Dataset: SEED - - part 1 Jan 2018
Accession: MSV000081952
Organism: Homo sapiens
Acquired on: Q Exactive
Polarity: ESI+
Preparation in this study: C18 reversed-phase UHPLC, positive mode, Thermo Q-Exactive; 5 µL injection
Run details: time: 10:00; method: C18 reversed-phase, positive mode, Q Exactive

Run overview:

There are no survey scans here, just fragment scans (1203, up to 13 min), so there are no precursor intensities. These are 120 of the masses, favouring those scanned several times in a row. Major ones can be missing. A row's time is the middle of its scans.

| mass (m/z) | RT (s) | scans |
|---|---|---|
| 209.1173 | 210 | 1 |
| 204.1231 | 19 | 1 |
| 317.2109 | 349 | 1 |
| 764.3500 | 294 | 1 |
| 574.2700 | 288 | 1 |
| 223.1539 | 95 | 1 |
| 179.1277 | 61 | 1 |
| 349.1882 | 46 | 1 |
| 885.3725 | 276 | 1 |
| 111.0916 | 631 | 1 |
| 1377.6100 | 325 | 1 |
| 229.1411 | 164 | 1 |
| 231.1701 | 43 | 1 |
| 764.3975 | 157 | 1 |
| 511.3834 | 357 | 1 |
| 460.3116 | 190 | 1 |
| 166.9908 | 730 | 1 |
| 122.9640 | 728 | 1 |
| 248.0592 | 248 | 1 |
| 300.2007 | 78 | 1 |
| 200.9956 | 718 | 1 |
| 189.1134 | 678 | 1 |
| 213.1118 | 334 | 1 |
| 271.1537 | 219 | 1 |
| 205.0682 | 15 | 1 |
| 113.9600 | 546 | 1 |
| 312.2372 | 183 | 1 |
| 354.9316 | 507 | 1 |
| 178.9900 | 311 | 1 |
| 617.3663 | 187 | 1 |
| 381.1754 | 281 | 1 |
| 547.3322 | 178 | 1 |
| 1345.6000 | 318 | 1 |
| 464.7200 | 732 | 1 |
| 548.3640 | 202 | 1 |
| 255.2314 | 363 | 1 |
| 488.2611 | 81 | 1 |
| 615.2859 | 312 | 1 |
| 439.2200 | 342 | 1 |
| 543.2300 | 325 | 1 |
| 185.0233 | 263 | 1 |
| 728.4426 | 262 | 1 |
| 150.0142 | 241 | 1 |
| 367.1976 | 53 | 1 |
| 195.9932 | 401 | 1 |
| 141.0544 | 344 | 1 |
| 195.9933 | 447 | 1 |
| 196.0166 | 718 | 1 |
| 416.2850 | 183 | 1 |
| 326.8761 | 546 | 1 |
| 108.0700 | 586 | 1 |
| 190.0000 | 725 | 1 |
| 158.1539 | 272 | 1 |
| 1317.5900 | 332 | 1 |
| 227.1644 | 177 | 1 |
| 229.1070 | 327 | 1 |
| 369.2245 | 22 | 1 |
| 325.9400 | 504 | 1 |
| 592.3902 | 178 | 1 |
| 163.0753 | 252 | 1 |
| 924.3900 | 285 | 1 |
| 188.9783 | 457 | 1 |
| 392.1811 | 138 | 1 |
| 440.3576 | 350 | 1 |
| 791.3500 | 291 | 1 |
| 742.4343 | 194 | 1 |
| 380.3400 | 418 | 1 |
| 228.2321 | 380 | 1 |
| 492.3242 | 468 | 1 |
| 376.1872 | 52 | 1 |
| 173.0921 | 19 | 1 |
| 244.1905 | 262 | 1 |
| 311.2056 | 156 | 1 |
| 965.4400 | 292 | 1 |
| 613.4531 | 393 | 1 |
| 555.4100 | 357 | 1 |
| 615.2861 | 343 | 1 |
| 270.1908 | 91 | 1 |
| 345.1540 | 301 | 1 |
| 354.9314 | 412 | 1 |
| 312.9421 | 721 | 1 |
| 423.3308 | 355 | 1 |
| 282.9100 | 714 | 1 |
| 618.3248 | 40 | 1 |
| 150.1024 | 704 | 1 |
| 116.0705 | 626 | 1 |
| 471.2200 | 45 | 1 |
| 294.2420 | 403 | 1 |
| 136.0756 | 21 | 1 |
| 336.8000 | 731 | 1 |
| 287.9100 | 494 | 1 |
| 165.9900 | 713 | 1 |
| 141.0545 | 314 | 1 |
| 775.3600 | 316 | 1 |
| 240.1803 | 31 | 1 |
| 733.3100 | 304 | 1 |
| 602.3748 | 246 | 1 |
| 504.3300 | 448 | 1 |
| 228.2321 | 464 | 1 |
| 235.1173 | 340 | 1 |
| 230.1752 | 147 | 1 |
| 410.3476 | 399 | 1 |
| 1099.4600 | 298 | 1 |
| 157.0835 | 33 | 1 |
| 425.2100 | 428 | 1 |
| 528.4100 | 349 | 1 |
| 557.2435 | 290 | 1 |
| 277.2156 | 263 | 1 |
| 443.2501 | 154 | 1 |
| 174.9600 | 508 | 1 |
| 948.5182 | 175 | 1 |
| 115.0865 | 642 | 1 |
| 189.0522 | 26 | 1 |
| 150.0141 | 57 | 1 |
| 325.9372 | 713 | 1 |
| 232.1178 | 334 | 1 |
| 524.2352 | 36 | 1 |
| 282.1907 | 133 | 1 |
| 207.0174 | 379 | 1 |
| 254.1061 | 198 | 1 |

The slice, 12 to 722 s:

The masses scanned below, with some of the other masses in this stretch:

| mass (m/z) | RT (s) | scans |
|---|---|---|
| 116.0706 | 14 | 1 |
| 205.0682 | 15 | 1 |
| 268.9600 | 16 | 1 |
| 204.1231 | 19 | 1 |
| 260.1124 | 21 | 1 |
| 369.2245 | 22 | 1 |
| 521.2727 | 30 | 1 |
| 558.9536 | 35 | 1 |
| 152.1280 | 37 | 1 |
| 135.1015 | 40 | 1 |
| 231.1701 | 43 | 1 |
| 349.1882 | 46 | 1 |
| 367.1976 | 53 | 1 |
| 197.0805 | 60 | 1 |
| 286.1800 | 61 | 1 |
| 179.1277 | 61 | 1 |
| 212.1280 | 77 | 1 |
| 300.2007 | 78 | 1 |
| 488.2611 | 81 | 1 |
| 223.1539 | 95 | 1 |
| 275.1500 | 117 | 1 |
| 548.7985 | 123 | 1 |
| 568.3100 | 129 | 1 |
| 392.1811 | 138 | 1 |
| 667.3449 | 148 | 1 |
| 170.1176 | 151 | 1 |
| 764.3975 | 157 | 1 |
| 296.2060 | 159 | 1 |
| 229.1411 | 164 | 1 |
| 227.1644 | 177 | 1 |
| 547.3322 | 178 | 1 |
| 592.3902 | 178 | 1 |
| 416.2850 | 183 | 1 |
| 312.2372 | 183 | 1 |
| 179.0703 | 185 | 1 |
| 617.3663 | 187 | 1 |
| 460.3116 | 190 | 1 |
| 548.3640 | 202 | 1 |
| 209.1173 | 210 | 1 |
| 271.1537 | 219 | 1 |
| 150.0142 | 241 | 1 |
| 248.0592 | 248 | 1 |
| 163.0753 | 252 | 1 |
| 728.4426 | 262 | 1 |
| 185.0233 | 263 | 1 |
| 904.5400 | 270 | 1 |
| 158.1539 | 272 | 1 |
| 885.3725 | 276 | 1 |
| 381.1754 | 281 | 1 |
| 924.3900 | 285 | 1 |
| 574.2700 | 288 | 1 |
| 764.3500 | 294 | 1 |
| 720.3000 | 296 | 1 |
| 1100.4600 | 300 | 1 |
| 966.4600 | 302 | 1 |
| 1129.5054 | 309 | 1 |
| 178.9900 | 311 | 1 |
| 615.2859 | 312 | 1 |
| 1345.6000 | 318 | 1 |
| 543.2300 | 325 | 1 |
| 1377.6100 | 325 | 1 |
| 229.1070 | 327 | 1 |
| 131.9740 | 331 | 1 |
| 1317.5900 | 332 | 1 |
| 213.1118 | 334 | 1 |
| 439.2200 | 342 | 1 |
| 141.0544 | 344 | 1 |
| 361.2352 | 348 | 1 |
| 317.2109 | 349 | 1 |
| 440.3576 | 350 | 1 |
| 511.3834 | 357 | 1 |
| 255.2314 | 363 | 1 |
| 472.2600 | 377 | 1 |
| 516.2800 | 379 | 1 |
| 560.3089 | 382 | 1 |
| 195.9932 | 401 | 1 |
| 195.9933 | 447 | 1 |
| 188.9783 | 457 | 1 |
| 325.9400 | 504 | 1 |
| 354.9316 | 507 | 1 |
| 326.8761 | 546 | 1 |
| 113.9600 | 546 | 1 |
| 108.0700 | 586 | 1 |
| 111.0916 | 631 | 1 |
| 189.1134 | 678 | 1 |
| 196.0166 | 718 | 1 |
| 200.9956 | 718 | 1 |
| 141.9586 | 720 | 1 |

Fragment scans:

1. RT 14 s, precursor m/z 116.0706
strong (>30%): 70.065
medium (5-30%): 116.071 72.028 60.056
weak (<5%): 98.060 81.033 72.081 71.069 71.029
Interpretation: Composition C5H10NO2+; not identified further. May be an in-source fragment. (p = 1.00).
Peak formulas, by exact mass:
- 116.071: C5H10NO2+ precursor
- 70.065: C4H8N+ (loss of CH2O2)

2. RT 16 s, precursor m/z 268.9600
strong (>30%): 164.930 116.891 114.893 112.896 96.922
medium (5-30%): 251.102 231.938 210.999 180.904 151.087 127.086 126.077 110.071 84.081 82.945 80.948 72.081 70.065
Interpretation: Reads as inorganic or metal-containing ion. (p = 0.80)

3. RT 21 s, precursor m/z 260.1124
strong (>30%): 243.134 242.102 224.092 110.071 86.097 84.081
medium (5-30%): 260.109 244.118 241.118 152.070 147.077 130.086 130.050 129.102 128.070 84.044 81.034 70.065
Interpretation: Composition C11H18NO6+; not identified further. Another ion of the same compound would help confirm this. (p = 0.90).
Peak formulas, by exact mass:
- 242.102: C11H16NO5+ (loss of H2O)
- 224.092: C11H14NO4+ (loss of 2 H2O)
- 152.070: C8H10NO2+
- 81.034: C5H5O+

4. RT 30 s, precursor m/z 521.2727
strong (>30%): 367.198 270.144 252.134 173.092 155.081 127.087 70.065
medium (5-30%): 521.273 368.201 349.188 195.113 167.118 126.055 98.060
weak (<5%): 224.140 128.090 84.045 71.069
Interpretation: Likely formula C24H36N6O7 ([M+H]+, ion C24H37N6O7+). (p = 1.00).
Peak formulas, by exact mass:
- 521.273: C24H37N6O7+ precursor
- 367.198: C17H27N4O5+
- 349.188: C17H25N4O4+
- 270.144: C12H20N3O4+
- 252.134: C12H18N3O3+
- 195.113: C10H15N2O2+
- 173.092: C7H13N2O3+
- 167.118: C9H15N2O+
- 155.081: C7H11N2O2+
- 127.087: C6H11N2O+
- 126.055: C6H8NO2+
- 98.060: C5H8NO+
- 70.065: C4H8N+
Possible structures for C24H36N6O7 [M+H]+ (probability):
- NCC(=O)N1CCCC1C(=O)N1CCCC1C(=O)N1CCCC1C(=O)N1CCCC1C(=O)NCC(=O)O (in silico) (19%)
- O=C(NCC(=O)N1CCCC1C(=O)N1CCCC1C(=O)NCC(=O)N1CCCC1C(=O)O)C1CCCN1 (11%)
- something else (70%)

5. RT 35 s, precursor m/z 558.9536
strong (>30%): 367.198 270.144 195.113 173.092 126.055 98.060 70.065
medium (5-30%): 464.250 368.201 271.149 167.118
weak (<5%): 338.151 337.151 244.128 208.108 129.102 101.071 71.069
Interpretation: By mass alone: 173.092 C7H13N2O3+, 167.118 C9H15N2O+, 126.055 C6H8NO2+, 98.060 C5H8NO+, 70.065 C4H8N+. Possible markers: 70.065 (proline immonium).

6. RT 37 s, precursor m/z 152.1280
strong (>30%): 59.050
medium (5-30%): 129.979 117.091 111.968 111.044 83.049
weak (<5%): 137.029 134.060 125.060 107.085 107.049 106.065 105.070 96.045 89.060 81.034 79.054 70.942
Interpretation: Likely formula C6H14O3 ([M+NH4]+, ion C6H18NO3+). (p = 0.99).
Peak formulas, by exact mass:
- 117.091: C6H13O2+ (loss of H2O + NH3)
- 83.049: C5H7O+
- 59.050: C3H7O+

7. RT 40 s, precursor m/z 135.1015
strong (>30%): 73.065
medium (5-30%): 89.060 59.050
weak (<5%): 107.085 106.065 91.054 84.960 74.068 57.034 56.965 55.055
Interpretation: Comes out with scan 6, and the two masses fit one molecule, C6H14O3, as [M+NH4]+ there and [M+H]+ here. Likely 2-(2-Ethoxyethoxy)ethanol, CCOCCOCCO (C6H14O3, [M+H]+). (p = 0.80).
Peak formulas, by exact mass:
- 89.060: C4H9O2+ (loss of C2H6O)
- 73.065: C4H9O+ from *CCOCC
- 59.050: C3H7O+ (loss of C3H8O2)
Possible structures for C6H14O3 [M+H]+ (probability):
- 2-(2-Ethoxyethoxy)ethanol, CCOCCOCCO (80%)
- something else (20%)

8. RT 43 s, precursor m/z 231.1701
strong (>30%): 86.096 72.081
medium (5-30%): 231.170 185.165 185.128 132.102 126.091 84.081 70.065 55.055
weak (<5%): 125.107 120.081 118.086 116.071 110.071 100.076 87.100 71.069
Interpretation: Formula C11H22N2O3, ion [M+H]+. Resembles ValylIsoleucine (CCC(C)C(NC(=O)C(N)C(C)C)C(=O)O) but not peak for peak; possibly an isomer. Could also be Leucylvaline (CC(C)CC(N)C(=O)NC(C(=O)O)C(C)C).
Peak formulas, by exact mass:
- 231.170: C11H23N2O3+ precursor
- 185.165: C10H21N2O+ (loss of CH2O2)
- 132.102: C6H14NO2+ (loss of C5H9NO)
- 116.071: C5H10NO2+
- 86.096: C5H12N+
- 84.081: C5H10N+
- 72.081: C4H10N+
- 70.065: C4H8N+
- 55.055: C4H7+

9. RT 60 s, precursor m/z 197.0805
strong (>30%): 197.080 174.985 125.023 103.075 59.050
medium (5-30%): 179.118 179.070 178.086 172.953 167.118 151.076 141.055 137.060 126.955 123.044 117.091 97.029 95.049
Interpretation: Tentative composition C10H13O4+. (p = 0.82).
Peak formulas, by exact mass:
- 197.080: C10H13O4+ precursor
- 179.070: C10H11O3+ (loss of H2O)
- 151.076: C9H11O2+ (loss of CH2O2)
- 141.055: C7H9O3+ (loss of C3H4O)
- 137.060: C8H9O2+ (loss of C2H4O2)
- 125.023: C6H5O3+ (loss of C4H8O)
- 123.044: C7H7O2+ (loss of C3H6O2)
- 97.029: C5H5O2+
- 95.049: C6H7O+
- 59.050: C3H7O+

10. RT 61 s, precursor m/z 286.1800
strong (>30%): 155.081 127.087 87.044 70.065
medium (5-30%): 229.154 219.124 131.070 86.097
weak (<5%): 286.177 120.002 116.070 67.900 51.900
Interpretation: By mass alone: 87.044 C4H7O2+, 86.097 C5H12N+, 70.065 C4H8N+. Possible markers: 70.065 (proline immonium).

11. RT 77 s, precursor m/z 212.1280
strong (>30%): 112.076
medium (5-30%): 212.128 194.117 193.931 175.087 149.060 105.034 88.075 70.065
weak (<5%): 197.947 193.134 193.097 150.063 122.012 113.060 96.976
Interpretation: Composition C11H18NO3+; not identified further. (p = 1.00).
Peak formulas, by exact mass:
- 212.128: C11H18NO3+ precursor
- 194.117: C11H16NO2+ (loss of H2O)
- 149.060: C9H9O2+
- 113.060: C6H9O2+ (loss of C5H9NO)
- 112.076: C6H10NO+
- 105.034: C7H5O+
- 88.075: C4H10NO+
- 70.065: C4H8N+

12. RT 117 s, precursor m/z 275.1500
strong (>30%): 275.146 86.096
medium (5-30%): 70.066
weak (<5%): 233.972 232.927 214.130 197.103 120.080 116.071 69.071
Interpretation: Tentative formulas, best first: C14H19N4O2+ 0.87. Top candidate: [M+H]+ of C14H18N4O2. If C14H19N4O2+: fragments: 197.103 C8H13N4O2+, 120.080 C8H10N+, 116.071 C5H10NO2+, 86.096 C5H12N+, 70.066 C4H8N+, 69.071 C5H9+.

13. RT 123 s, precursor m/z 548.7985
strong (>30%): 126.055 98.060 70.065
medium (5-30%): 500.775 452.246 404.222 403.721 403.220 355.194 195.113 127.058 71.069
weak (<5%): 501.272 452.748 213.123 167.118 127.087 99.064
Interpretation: By mass alone: 126.055 C6H8NO2+, 98.060 C5H8NO+, 70.065 C4H8N+. Possible markers: 70.065 (proline immonium).

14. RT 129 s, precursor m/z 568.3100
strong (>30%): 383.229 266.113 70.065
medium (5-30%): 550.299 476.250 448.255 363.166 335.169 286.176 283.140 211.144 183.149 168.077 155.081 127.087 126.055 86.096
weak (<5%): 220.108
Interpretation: Likely formula C25H41N7O8 ([M+H]+, ion C25H42N7O8+). (p = 0.94).
Peak formulas, by exact mass:
- 550.299: C25H40N7O7+ (loss of H2O)
- 476.250: C23H34N5O6+ (loss of C2H8N2O2)
- 448.255: C22H34N5O5+
- 383.229: C18H31N4O5+
- 363.166: C17H23N4O5+
- 335.169: C15H27O8+
- 286.176: C13H24N3O4+
- 283.140: C12H19N4O4+
- 266.113: C12H16N3O4+
- 211.144: C11H19N2O2+
- 183.149: C10H19N2O+
- 168.077: C7H10N3O2+
- 155.081: C7H11N2O2+
- 127.087: C6H11N2O+
- 126.055: C6H8NO2+
- 86.096: C5H12N+
- 70.065: C4H8N+

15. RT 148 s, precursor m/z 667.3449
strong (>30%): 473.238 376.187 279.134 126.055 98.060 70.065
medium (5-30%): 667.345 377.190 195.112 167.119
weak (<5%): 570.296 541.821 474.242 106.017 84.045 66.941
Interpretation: Likely formula C34H46N6O8 ([M+H]+, ion C34H47N6O8+). (p = 0.99).
Peak formulas, by exact mass:
- 667.345: C34H47N6O8+ precursor
- 376.187: C19H26N3O5+
- 279.134: C14H19N2O4+
- 195.112: C10H15N2O2+
- 167.119: C9H15N2O+
- 126.055: C6H8NO2+
- 98.060: C5H8NO+
- 84.045: C4H6NO+
- 70.065: C4H8N+
Possible structures for C34H46N6O8 [M+H]+ (probability):
- O=C(O)C(Cc1ccc(O)cc1)NC(=O)C1CCCN1C(=O)C1CCCN1C(=O)C1CCCN1C(=O)C1CCCN1C(=O)C1CCCN1 (in silico) (21%)
- something else (79%)

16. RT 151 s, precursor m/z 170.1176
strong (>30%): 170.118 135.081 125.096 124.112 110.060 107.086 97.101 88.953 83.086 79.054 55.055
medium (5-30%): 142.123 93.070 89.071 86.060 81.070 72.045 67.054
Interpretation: Composition C9H16NO2+; not identified further. (p = 1.00).
Peak formulas, by exact mass:
- 170.118: C9H16NO2+ precursor
- 142.123: C8H16NO+ (loss of CO)
- 135.081: C9H11O+ (loss of H2O + NH3)
- 125.096: C8H13O+ (loss of CH3NO)
- 124.112: C8H14N+ (loss of CH2O2)
- 110.060: C6H8NO+ (loss of C3H8O)
- 107.086: C8H11+ (loss of CH5NO2)
- 97.101: C7H13+ (loss of C2H3NO2)
- 93.070: C7H9+ (loss of C2H7NO2)
- 86.060: C4H8NO+ (loss of C5H8O)
- 83.086: C6H11+ (loss of C3H5NO2)
- 81.070: C6H9+ (loss of C3H7NO2)
- 79.054: C6H7+ (loss of C3H9NO2)
- 72.045: C3H6NO+ (loss of C6H10O)
- 67.054: C5H7+
- 55.055: C4H7+

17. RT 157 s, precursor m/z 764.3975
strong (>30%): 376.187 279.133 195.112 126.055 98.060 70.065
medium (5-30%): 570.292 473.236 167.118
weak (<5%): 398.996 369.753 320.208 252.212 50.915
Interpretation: Likely formula C39H53N7O9 ([M+H]+, ion C39H54N7O9+). (p = 0.93).
Peak formulas, by exact mass:
- 570.292: C29H40N5O7+
- 473.236: C19H33N6O8+
- 279.133: C14H19N2O4+
- 195.112: C10H15N2O2+
- 167.118: C9H15N2O+
- 126.055: C6H8NO2+
- 98.060: C5H8NO+
- 70.065: C4H8N+
Possible structures for C39H53N7O9 [M+H]+ (probability):
- O=C(O)C(Cc1ccc(O)cc1)NC(=O)C1CCCN1C(=O)C1CCCN1C(=O)C1CCCN1C(=O)C1CCCN1C(=O)C1CCCN1C(=O)C1CCCN1 (in silico) (21%)
- something else (79%)

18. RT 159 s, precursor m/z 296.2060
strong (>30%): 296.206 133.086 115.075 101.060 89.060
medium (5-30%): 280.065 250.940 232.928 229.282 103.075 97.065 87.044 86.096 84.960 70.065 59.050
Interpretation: Likely formula C13H26O6 ([M+NH4]+, ion C13H30NO6+). (p = 0.94).
Peak formulas, by exact mass:
- 296.206: C13H30NO6+ precursor
- 133.086: C6H13O3+
- 115.075: C6H11O2+
- 103.075: C5H11O2+
- 101.060: C5H9O2+
- 97.065: C6H9O+
- 89.060: C4H9O2+
- 87.044: C4H7O2+
- 59.050: C3H7O+

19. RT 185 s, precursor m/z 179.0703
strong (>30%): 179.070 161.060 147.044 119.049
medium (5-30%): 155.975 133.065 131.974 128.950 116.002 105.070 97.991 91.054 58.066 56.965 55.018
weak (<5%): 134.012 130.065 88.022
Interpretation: [M+H]+ of C10H10O3; probably Coniferyl aldehyde, COc1cc(C=CC=O)ccc1O or a near isomer. (p = 0.75).
Peak formulas, by exact mass:
- 179.070: C10H11O3+ precursor
- 161.060: C10H9O2+ (loss of H2O)
- 147.044: C9H7O2+ (loss of CH4O)
- 133.065: C9H9O+ (loss of CH2O2)
- 119.049: C8H7O+ (loss of C2H4O2)
- 105.070: C8H9+ (loss of C2H2O3)
- 91.054: C7H7+ (loss of C3H4O3)
- 55.018: C3H3O+
Possible structures for C10H10O3 [M+H]+ (probability):
- Coniferyl aldehyde, COc1cc(C=CC=O)ccc1O (47%)
- 3-(3-hydroxy-4-methoxyphenyl)prop-2-enal, COc1ccc(C=CC=O)cc1O (7%)
- 3-(2-hydroxy-3-methoxyphenyl)prop-2-enal, COc1cccc(C=CC=O)c1O (4%)
- something else (42%)

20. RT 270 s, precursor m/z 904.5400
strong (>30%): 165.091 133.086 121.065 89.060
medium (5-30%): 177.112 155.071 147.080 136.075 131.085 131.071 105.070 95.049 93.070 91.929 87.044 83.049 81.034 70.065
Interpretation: By mass alone: 155.071 C8H11O3+, 133.086 C6H13O3+, 131.085 C10H11+, 131.071 C6H11O3+, 121.065 C8H9O+, 105.070 C8H9+, 95.049 C6H7O+, 93.070 C7H9+, 89.060 C4H9O2+, 87.044 C4H7O2+, 83.049 C5H7O+, 81.034 C5H5O+, 70.065 C4H8N+. Possible markers: 133.086 (polyethylene glycol unit), 89.060 (polyethylene glycol unit).

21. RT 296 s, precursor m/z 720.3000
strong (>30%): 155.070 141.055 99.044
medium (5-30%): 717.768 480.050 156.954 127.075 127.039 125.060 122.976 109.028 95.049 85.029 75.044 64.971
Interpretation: By mass alone: 155.070 C8H11O3+, 141.055 C7H9O3+, 127.039 C6H7O3+, 109.028 C6H5O2+, 99.044 C5H7O2+, 95.049 C6H7O+, 85.029 C4H5O2+, 75.044 C3H7O2+. Tentative formulas, best first: C39H46NO12+ 0.33.

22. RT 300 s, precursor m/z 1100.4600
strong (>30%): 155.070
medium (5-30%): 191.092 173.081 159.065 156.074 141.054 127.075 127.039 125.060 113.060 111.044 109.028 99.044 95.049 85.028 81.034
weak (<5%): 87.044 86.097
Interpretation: By mass alone: 155.070 C8H11O3+, 127.075 C7H11O2+, 127.039 C6H7O3+, 125.060 C7H9O2+, 113.060 C6H9O2+, 111.044 C6H7O2+, 109.028 C6H5O2+, 99.044 C5H7O2+, 95.049 C6H7O+, 85.028 C4H5O2+, 81.034 C5H5O+.

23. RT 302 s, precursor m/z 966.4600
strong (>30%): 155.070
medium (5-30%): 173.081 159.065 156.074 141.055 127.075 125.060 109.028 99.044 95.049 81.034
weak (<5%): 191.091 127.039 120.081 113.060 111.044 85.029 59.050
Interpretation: By mass alone: 155.070 C8H11O3+, 141.055 C7H9O3+, 125.060 C7H9O2+, 109.028 C6H5O2+, 99.044 C5H7O2+, 95.049 C6H7O+, 81.034 C5H5O+.

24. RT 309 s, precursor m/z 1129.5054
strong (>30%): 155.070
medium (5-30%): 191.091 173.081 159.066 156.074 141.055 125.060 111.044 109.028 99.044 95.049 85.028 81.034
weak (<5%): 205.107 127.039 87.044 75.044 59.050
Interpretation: By mass alone: 155.070 C8H11O3+, 141.055 C7H9O3+, 125.060 C7H9O2+, 111.044 C6H7O2+, 109.028 C6H5O2+, 99.044 C5H7O2+, 95.049 C6H7O+, 85.028 C4H5O2+, 81.034 C5H5O+.

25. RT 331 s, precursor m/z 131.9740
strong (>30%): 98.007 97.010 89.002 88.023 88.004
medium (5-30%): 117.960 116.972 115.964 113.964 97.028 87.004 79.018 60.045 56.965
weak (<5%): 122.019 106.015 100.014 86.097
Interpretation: Not annotated.

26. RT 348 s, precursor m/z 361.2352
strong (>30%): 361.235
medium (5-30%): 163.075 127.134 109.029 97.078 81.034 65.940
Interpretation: Tentative composition C20H34NaO4+. Another ion of the same compound would help confirm this. (p = 0.61).
Peak formulas, by exact mass:
- 361.235: C20H34NaO4+ precursor
- 163.075: C10H11O2+
- 109.029: C6H5O2+
- 81.034: C5H5O+

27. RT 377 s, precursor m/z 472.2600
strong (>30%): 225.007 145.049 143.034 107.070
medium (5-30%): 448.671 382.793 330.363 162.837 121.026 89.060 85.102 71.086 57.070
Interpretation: Tentative composition C20H42NO9S+. (p = 0.52).
Peak formulas, by exact mass:
- 225.007: C6H9O7S+
- 145.049: C6H9O4+
- 143.034: C6H7O4+
- 107.070: C4H11O3+
- 89.060: C4H9O2+
- 85.102: C6H13+
- 71.086: C5H11+
- 57.070: C4H9+
Possible structures for C20H38O9S [M+NH4]+ (probability):
- 4-[2-(2-dodecoxyethoxy)ethoxy]-4-oxo-3-sulfobutanoic acid, CCCCCCCCCCCCOCCOCCOC(=O)C(CC(=O)O)S(=O)(=O)O (7%)
- 4-[2-(2-dodecoxyethoxy)ethoxy]-4-oxo-2-sulfobutanoic acid, CCCCCCCCCCCCOCCOCCOC(=O)CC(C(=O)O)S(=O)(=O)O (4%)
- something else (89%)

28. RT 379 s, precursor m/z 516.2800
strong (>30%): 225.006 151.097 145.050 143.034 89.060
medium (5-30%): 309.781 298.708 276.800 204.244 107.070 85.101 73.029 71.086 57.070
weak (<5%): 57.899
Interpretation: Tentative formulas, best first: C25H42NO10+ 0.74. Top candidate: [M+NH4]+ of C25H38O10. If C25H42NO10+: assigned ions: 151.097 C6H15O4+, 145.050 C6H9O4+, 143.034 C6H7O4+, 107.070 C4H11O3+, 89.060 C4H9O2+, 85.101 C6H13+, 73.029 C3H5O2+, 71.086 C5H11+, 57.070 C4H9+.

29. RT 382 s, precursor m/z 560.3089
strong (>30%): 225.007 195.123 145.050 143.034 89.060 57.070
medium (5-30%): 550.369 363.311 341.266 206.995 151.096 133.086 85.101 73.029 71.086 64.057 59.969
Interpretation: By mass alone: 133.086 C6H13O3+, 89.060 C4H9O2+, 85.101 C6H13+, 73.029 C3H5O2+, 71.086 C5H11+, 57.070 C4H9+. Possible markers: 89.060 (polyethylene glycol unit).

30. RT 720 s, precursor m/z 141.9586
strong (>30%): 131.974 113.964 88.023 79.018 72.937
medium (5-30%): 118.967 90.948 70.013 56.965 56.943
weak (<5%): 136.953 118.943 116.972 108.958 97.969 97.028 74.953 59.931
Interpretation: Reads as inorganic or metal-containing ion. (p = 0.80)

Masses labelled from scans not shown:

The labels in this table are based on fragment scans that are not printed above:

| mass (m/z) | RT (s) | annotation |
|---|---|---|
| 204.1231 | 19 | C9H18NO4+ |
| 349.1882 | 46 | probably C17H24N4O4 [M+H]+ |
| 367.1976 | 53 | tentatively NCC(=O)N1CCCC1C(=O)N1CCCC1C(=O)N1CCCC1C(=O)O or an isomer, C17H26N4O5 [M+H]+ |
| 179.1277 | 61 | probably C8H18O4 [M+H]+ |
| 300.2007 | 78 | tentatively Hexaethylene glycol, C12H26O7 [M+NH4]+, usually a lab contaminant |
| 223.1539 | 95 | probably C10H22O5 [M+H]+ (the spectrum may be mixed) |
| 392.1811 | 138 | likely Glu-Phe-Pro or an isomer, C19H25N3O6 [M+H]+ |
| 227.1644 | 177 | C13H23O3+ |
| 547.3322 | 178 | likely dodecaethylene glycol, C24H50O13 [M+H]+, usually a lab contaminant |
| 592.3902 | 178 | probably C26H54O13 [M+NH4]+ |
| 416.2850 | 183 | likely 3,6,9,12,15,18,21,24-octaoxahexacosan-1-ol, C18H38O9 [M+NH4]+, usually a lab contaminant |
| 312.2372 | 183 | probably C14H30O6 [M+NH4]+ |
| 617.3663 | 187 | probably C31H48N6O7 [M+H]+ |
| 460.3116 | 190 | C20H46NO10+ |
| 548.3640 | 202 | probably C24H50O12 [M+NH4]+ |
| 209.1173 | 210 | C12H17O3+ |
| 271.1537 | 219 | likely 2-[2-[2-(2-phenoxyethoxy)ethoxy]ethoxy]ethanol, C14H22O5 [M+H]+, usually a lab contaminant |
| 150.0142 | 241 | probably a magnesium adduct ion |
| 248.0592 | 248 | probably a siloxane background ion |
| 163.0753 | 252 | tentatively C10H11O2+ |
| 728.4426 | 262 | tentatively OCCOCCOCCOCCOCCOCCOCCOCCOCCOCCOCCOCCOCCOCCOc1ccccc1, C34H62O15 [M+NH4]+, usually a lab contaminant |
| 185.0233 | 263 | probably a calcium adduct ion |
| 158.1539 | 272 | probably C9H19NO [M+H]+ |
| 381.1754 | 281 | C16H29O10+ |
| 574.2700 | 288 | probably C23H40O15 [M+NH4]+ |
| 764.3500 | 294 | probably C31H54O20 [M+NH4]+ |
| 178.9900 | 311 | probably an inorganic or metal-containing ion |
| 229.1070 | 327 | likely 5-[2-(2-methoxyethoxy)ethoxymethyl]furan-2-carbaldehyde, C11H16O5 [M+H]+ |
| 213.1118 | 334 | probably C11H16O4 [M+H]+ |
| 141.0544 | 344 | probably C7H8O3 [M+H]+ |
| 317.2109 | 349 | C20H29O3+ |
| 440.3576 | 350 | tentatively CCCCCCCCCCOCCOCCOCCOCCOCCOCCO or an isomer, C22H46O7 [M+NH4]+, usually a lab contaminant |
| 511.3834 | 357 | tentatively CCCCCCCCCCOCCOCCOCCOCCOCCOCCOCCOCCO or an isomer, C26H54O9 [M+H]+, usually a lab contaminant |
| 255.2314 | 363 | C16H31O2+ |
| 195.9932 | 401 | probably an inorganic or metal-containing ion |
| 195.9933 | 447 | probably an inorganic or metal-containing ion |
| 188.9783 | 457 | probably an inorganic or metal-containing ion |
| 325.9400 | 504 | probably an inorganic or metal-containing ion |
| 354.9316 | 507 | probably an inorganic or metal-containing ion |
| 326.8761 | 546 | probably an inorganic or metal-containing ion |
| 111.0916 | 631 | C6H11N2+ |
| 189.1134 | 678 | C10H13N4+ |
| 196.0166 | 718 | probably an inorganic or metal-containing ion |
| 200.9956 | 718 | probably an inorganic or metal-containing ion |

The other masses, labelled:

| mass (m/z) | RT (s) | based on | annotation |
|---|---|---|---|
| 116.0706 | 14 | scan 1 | C5H10NO2+ |
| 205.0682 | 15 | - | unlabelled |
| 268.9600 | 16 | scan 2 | probably an inorganic or metal-containing ion |
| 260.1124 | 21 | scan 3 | probably C11H18NO6+ |
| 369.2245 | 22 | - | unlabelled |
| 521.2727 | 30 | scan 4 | probably C24H36N6O7 [M+H]+ |
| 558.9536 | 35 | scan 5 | unlabelled |
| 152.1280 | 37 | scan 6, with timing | probably [M+NH4]+ of the molecule that gives 135.1015 (likely 2-(2-Ethoxyethoxy)ethanol), usually a lab contaminant |
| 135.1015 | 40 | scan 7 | likely 2-(2-Ethoxyethoxy)ethanol, C6H14O3 [M+H]+, usually a lab contaminant |
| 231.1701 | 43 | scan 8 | tentatively ValylIsoleucine or an isomer, C11H22N2O3 [M+H]+ |
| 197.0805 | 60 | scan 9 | tentatively C10H13O4+ |
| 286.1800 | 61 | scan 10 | unlabelled |
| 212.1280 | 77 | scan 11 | C11H18NO3+ |
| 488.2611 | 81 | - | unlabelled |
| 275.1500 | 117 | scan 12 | unlabelled |
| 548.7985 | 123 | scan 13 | unlabelled |
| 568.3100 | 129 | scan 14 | probably C25H41N7O8 [M+H]+ |
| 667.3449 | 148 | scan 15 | probably C34H46N6O8 [M+H]+ |
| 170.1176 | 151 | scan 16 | C9H16NO2+ |
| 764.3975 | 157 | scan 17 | probably C39H53N7O9 [M+H]+ |
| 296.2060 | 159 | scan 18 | probably C13H26O6 [M+NH4]+ |
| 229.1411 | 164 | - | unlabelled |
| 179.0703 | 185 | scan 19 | likely Coniferyl aldehyde or an isomer, C10H10O3 [M+H]+ |
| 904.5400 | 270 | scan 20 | unlabelled |
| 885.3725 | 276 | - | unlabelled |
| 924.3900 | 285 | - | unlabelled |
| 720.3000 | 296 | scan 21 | unlabelled |
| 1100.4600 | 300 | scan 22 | unlabelled |
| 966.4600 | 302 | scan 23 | unlabelled |
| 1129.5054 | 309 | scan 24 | unlabelled |
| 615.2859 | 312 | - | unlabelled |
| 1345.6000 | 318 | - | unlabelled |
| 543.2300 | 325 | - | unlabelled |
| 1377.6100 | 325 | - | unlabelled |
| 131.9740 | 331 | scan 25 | unlabelled |
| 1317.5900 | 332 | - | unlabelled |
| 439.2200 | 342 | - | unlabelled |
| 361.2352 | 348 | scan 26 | tentatively C20H34NaO4+ |
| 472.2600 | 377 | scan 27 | tentatively C20H42NO9S+ |
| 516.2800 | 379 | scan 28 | unlabelled |
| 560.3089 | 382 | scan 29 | unlabelled |
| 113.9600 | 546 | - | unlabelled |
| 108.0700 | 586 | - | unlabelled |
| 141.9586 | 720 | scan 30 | probably an inorganic or metal-containing ion |

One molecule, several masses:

- At 40 s, 2 masses probably come from one molecule, likely 2-(2-Ethoxyethoxy)ethanol (C6H14O3), usually a lab contaminant: 135.1015 [M+H]+ and 152.1280 [M+NH4]+.